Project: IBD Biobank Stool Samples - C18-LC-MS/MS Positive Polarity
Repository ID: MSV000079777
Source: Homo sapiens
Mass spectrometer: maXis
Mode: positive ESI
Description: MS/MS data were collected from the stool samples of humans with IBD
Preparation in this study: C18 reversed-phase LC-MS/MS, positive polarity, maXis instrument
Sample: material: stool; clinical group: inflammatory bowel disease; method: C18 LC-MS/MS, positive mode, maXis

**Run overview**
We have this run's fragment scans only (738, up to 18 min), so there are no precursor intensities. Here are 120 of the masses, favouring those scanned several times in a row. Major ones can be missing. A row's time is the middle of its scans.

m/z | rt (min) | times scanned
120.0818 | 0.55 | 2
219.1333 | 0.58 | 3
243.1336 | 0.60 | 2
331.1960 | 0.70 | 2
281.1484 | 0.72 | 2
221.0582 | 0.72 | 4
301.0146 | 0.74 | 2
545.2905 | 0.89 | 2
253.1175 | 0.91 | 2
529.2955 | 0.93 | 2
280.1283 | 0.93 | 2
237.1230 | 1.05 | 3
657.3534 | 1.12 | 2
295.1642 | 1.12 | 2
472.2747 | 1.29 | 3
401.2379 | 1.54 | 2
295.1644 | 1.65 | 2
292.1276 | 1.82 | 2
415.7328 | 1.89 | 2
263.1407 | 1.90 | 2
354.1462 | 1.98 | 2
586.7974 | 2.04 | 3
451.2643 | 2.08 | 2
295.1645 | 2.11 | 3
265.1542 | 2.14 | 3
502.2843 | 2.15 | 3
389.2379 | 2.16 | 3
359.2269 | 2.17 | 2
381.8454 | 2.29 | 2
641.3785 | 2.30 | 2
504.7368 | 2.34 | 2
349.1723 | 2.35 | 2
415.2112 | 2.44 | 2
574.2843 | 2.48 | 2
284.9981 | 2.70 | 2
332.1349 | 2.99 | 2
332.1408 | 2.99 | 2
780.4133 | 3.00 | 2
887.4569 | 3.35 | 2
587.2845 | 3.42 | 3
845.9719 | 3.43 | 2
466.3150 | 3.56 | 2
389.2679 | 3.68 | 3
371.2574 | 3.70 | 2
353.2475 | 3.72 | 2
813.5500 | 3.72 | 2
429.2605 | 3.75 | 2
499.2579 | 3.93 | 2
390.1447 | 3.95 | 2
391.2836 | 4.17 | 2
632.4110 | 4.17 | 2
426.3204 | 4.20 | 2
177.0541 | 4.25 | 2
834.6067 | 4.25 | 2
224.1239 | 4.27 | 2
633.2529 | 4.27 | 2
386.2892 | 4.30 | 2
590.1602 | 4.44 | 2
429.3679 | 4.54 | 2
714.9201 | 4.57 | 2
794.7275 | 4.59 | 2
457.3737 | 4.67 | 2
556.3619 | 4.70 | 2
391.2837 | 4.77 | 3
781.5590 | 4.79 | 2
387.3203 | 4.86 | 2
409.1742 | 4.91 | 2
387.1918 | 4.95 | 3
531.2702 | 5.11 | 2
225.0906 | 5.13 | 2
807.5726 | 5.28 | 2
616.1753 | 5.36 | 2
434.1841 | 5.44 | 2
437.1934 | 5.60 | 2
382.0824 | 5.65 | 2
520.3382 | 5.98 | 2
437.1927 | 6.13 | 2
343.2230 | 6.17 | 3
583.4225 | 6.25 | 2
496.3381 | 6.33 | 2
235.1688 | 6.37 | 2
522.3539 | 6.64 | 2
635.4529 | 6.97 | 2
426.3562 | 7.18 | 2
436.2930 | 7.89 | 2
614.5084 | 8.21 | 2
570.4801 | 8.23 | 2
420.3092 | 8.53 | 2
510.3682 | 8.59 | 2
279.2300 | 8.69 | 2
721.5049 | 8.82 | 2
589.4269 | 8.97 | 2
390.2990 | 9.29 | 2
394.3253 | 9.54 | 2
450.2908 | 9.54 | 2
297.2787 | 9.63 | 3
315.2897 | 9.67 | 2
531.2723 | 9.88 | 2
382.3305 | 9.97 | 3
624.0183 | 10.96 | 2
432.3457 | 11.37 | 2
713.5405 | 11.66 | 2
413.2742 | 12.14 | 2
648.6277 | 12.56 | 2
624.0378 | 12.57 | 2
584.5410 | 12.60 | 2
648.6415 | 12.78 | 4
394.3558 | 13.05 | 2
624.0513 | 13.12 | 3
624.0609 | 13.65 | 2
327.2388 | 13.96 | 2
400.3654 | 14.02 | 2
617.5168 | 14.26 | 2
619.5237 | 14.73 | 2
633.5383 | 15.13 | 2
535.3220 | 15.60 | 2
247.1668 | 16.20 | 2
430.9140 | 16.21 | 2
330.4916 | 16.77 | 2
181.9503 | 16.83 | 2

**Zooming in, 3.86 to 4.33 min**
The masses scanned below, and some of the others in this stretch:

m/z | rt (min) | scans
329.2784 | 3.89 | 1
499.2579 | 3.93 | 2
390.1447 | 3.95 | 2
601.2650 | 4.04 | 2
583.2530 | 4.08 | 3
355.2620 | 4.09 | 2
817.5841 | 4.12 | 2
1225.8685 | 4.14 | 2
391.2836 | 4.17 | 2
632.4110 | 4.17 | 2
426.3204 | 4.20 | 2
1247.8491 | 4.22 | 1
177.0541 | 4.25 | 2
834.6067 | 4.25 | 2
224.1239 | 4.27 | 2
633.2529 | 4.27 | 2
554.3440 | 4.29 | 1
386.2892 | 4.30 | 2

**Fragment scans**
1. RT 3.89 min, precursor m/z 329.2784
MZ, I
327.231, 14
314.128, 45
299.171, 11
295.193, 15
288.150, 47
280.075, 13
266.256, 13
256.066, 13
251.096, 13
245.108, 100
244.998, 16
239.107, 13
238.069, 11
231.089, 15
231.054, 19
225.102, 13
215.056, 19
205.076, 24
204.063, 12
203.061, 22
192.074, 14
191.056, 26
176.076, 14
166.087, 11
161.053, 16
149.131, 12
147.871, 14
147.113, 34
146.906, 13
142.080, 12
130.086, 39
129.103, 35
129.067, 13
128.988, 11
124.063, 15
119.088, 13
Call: Formula: undetermined. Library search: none.

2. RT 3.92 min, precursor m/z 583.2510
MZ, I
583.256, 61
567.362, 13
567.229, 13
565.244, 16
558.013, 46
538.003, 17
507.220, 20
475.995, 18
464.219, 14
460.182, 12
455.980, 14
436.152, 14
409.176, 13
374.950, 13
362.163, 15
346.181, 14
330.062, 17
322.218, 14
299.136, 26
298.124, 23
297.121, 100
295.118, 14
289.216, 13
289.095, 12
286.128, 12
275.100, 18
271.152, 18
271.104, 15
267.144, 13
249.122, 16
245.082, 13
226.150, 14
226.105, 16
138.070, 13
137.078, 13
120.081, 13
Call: C33H35N4O6+; most likely C33H34N4O6 as [M+H]+. No structure assigned. A better scan would help confirm this. Confidence 0.77.
Peak formulas, by exact mass:
583.256: C33H35N4O6+ precursor
565.244: C33H33N4O5+ (H2O lost)
507.220: C27H31N4O6+ (C6H4 lost)
409.176: C23H25N2O5+
362.163: C25H20N3+
346.181: C23H24NO2+
330.062: C19H10N2O4+•
297.121: C14H19NO6+•
289.095: C15H15NO5+•
286.128: C13H20NO6+
271.152: C12H21N3O4+•
267.144: C12H19N4O3+
249.122: C13H17N2O3+
245.082: C15H9N4+
226.105: C9H14N4O3+•
120.081: C8H10N+

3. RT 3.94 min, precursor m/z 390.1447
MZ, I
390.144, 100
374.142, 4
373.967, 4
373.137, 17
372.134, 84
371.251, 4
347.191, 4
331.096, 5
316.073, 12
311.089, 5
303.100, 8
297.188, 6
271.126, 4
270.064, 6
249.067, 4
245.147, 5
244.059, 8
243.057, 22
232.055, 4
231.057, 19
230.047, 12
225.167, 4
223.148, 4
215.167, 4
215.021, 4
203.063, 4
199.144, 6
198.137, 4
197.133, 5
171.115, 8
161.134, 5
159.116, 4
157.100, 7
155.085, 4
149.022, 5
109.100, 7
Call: Tentative composition C19H21FN3O5+. Confidence 0.52.
Candidates for C19H20FN3O5 [M+H]+, with the chance of each:
COc1c(N2CCC(=NO)CC2)c(F)cc2c(=O)c(C(=O)O)cn(C3CC3)c12: 15%
other: 85%
Peak formulas, by exact mass:
390.144: C19H21FN3O5+ precursor
372.134: C19H19FN3O4+ (H2O lost)
331.096: C18H16FO5+ (CH5N3 lost)
249.067: C12H10FN2O3+
243.057: C13H8FN2O2+
231.057: C12H8FN2O2+
159.116: C12H15+
157.100: C12H13+
109.100: C8H13+

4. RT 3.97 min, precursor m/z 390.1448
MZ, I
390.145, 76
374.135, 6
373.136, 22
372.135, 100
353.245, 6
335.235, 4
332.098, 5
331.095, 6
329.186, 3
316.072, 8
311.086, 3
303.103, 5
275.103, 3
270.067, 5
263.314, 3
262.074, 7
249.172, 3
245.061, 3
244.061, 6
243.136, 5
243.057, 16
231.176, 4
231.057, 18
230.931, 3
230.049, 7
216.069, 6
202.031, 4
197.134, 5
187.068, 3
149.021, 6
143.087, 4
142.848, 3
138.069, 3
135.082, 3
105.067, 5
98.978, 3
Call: C19H21FN3O5+; most likely C19H20FN3O5 as [M+H]+. No structure assigned. Confidence 0.94. Class: Quinolines and derivatives.
Candidates for C19H20FN3O5 [M+H]+, with the chance of each:
COC(=O)N1CCN(c2cc3c(cc2F)c(=O)c(C(=O)O)cn3C2CC2)CC1: 31%
other: 69%
Peak formulas, by exact mass:
390.145: C19H21FN3O5+ precursor
372.135: C19H19FN3O4+ (H2O lost)
316.072: C15H11FN3O4+ (C4H10O lost)
303.103: C17H16FO4+ (C2H5N3O lost)
270.067: C14H9FN3O2+
243.057: C13H8FN2O2+
231.057: C12H8FN2O2+
143.087: C8H12FO+
105.067: C3H9N2O2+

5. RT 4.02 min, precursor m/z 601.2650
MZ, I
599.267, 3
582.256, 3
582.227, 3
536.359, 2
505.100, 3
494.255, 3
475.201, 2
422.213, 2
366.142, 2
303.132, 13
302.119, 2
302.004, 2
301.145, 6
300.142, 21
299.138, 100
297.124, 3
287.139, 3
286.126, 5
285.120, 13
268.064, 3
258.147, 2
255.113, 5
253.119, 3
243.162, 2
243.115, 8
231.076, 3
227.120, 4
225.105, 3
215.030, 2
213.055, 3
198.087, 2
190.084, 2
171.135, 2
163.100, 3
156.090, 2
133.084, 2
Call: C33H37N4O7+; most likely C33H36N4O7 as [M+H]+. No structure assigned. Confidence 0.89. Class: Tetrapyrroles and derivatives.
Peak formulas, by exact mass:
303.132: C16H19N2O4+
299.138: C17H19N2O3+
285.120: C11H17N4O5+
255.113: C15H15N2O2+
243.115: C19H15+

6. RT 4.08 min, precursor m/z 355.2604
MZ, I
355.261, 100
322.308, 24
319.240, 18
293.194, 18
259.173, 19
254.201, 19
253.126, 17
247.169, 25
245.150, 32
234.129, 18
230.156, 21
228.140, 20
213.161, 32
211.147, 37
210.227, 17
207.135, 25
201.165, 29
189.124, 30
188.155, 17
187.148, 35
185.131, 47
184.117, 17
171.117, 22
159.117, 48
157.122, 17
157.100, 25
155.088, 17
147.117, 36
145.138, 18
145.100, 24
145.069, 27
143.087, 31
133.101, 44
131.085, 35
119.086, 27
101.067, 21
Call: Tentative composition C22H36NaO2+.

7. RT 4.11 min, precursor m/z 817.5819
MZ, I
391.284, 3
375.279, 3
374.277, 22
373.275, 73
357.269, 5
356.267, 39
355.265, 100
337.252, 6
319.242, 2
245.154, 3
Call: Ion formula C48H81O10+; adduct and structure open. A better scan would help confirm this.

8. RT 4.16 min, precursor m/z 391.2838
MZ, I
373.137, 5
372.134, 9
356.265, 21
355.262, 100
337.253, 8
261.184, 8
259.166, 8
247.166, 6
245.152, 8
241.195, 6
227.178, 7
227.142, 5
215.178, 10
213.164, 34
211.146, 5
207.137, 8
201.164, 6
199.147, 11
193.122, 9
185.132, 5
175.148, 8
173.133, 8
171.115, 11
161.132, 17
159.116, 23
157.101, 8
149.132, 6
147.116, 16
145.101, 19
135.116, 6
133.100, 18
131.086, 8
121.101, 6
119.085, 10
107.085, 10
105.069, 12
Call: Neutral formula C24H40O5 ([M+H-H2O]+); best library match cholic acid, SMILES CC(CCC(=O)O)C1CCC2C3C(O)CC4CC(O)CCC4(C)C3CC(O)C12C. Belongs to Steroids and steroid derivatives.
Peak formulas, by exact mass:
355.262: C24H35O2+ (2 H2O lost)
337.253: C24H33O+ (3 H2O lost)
261.184: C17H25O2+
245.152: C16H21O2+
241.195: C18H25+
227.178: C17H23+
213.164: C16H21+
207.137: C13H19O2+
201.164: C15H21+
199.147: C15H19+
193.122: C12H17O2+
185.132: C14H17+
175.148: C13H19+
173.133: C13H17+
161.132: C12H17+
159.116: C12H15+
157.101: C12H13+
149.132: C11H17+
147.116: C11H15+
145.101: C11H13+
135.116: C10H15+
133.100: C10H13+
121.101: C9H13+
119.085: C9H11+
107.085: C8H11+
105.069: C8H9+

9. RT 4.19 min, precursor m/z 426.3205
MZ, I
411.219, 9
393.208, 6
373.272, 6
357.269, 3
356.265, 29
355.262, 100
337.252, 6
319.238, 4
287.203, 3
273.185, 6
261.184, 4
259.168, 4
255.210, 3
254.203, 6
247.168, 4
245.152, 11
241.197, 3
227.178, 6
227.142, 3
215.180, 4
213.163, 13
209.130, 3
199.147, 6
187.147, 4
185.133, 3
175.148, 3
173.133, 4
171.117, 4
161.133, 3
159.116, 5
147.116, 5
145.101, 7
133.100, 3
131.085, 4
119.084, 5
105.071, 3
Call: Comes out with scan 8, and the two masses fit one molecule, C24H40O5, as [M+H-H2O]+ there and [M+NH4]+ here. Tentative: cholic acid (C24H40O5, [M+NH4]+), CC(CCC(=O)O)C1CCC2C3C(O)CC4CC(O)CCC4(C)C3CC(O)C12C, or a close isomer. Belongs to Lipids and lipid-like molecules > Steroids and steroid derivatives.
Peak formulas, by exact mass:
355.262: C24H35O2+
337.252: C24H33O+
227.178: C17H23+
227.142: C16H19O+
215.180: C16H23+
213.163: C16H21+
199.147: C15H19+
187.147: C14H19+
185.133: C14H17+
175.148: C13H19+
173.133: C13H17+
171.117: C13H15+
161.133: C12H17+
159.116: C12H15+
147.116: C11H15+
145.101: C11H13+
133.100: C10H13+
131.085: C10H11+

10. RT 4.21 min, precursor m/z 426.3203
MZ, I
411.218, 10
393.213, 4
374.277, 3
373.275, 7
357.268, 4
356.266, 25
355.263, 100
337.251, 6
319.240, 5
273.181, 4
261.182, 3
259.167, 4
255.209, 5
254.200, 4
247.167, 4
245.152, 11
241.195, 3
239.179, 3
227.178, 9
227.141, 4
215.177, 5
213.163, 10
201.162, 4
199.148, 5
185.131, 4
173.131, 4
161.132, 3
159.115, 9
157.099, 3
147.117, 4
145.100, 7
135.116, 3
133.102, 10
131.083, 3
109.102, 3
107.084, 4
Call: Appears at about the same time as scan 8, and the two masses fit one molecule, C24H40O5, as [M+H-H2O]+ there and [M+NH4]+ here. So this ion is probably C24H44NO5+.
Candidates for C24H40O5 [M+NH4]+, with the chance of each:
Muricholic acid, CC(CCC(=O)O)C1CCC2C3C(O)C(O)C4CC(O)CCC4(C)C3CCC12C: 21%
cholic acid, CC(CCC(=O)O)C1CCC2C3C(O)CC4CC(O)CCC4(C)C3CC(O)C12C: 4%
CC(CCC(=O)O)C1CCC2C3C(O)CC4CCC(O)CC4(C)C3CC(O)C12C: 3%
other: 72%
Peak formulas, by exact mass:
355.263: C24H35O2+
337.251: C24H33O+
227.178: C17H23+
213.163: C16H21+
199.148: C15H19+
173.131: C13H17+
147.117: C11H15+
145.100: C11H13+
133.102: C10H13+

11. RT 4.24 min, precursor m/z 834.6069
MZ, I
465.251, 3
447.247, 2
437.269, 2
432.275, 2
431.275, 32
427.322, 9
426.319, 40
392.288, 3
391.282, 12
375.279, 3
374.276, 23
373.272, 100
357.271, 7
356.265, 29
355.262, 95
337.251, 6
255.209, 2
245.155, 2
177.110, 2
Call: Ion formula C48H84NO10+; adduct and structure open. Confidence 0.97. Class: Steroids and steroid derivatives.
Peak formulas, by exact mass:
426.319: C24H44NO5+
391.282: C24H39O4+
373.272: C24H37O3+
355.262: C24H35O2+
337.251: C24H33O+

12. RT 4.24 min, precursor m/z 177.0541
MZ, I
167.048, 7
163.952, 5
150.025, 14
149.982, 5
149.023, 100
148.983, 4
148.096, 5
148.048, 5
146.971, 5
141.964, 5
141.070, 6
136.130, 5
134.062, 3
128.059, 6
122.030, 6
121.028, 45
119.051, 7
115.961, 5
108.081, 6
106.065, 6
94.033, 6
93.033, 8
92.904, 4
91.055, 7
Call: Tentatively Monoethyl phthalate, CCOC(=O)c1ccccc1C(=O)O (C10H10O4, [M+H-H2O]+). Confidence 0.56. Class: Benzene and substituted derivatives. A better scan would help confirm this.
Candidates for C10H10O4 [M+H-H2O]+, with the chance of each:
Monoethyl phthalate, CCOC(=O)c1ccccc1C(=O)O: 56%
other: 44%
Peak formulas, by exact mass:
149.023: C8H5O3+ (C2H4 lost)
121.028: C7H5O2+ (C3H4O lost)
93.033: C6H5O+ (C4H4O2 lost)
91.055: C7H7+ (C3H2O3 lost)

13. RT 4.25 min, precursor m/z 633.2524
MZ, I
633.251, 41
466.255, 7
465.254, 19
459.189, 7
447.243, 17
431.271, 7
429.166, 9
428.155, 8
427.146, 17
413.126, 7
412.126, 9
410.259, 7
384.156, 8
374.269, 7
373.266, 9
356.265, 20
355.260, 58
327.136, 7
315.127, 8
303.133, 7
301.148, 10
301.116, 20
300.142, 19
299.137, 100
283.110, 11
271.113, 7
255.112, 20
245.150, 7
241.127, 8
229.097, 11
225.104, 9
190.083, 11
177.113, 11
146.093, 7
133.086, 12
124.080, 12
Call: Tentative composition C33H37N4O9+. The call may need more than this one scan. Confidence 0.71.
Peak formulas, by exact mass:
633.251: C33H37N4O9+ precursor
465.254: C31H33N2O2+
447.243: C31H31N2O+
429.166: C22H25N2O7+
427.146: C17H23N4O9+
412.126: C24H18N3O4+
410.259: C28H32N3+
303.133: C16H19N2O4+
301.148: C11H25O9+
301.116: C16H17N2O4+
299.137: C17H19N2O3+
283.110: C21H15O+
271.113: C8H19N2O8+
255.112: C15H15N2O2+
245.150: C11H21N2O4+
241.127: C9H21O7+
229.097: C13H13N2O2+
190.083: C6H12N3O4+

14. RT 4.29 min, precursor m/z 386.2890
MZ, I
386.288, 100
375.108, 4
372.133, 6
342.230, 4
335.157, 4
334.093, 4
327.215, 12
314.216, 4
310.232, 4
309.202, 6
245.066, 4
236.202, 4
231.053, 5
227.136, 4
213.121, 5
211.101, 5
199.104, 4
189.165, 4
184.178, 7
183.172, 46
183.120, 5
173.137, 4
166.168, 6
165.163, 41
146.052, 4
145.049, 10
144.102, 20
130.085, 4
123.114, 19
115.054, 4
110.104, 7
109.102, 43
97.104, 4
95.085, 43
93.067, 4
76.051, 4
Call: Mass differences fit C3H9N to 327.215. By mass alone: 165.163 C12H21+, 144.102 C7H14NO2+, 115.054 C9H7+, 95.085 C7H11+. Formula: undetermined. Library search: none.

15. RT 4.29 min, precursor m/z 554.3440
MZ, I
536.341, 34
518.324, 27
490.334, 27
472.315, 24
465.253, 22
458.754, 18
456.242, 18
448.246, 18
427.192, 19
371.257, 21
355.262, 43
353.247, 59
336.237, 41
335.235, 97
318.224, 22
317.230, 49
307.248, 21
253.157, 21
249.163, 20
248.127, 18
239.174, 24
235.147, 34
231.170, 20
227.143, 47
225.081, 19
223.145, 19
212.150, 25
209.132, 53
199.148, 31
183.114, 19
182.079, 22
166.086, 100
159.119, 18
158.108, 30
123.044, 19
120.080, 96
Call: Mass differences fit 2 H2O to 518.324. By mass alone: 166.086 C9H12NO2+, 123.044 C7H7O2+, 120.080 C8H10N+. Often a marker: 120.080 (phenylalanine immonium); isomers are possible. Formula: undetermined. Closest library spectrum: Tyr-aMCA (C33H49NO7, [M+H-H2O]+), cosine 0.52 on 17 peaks; too weak to name it. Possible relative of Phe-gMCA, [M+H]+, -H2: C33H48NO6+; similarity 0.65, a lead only.

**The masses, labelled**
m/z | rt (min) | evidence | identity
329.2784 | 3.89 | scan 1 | unknown
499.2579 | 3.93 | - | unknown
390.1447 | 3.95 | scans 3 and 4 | probably C19H20FN3O5 [M+H]+
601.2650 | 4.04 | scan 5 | probably C33H36N4O7 [M+H]+
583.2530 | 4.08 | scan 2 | probably C33H34N4O6 [M+H]+
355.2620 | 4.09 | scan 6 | tentatively C22H36NaO2+
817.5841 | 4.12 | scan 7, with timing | probably [2M+H]+ of the molecule that gives 391.2836 (putatively cholic acid)
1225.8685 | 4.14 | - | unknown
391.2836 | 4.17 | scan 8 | putatively cholic acid, C24H40O5 [M+H-H2O]+
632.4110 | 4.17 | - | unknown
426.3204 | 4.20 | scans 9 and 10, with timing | probably [M+NH4]+ of the molecule that gives 391.2836 (putatively cholic acid)
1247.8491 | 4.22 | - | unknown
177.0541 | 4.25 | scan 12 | tentatively Monoethyl phthalate, C10H10O4 [M+H-H2O]+, usually a lab contaminant
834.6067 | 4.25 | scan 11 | C48H84NO10+
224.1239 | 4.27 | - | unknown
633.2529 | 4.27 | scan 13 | tentatively C33H37N4O9+
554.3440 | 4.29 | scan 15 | unknown
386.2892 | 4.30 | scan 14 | unknown

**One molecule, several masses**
- At 4.17 min, 3 masses probably come from one molecule, putatively cholic acid (C24H40O5): 391.2836 [M+H-H2O]+, 426.3204 [M+NH4]+ and 817.5841 [2M+H]+.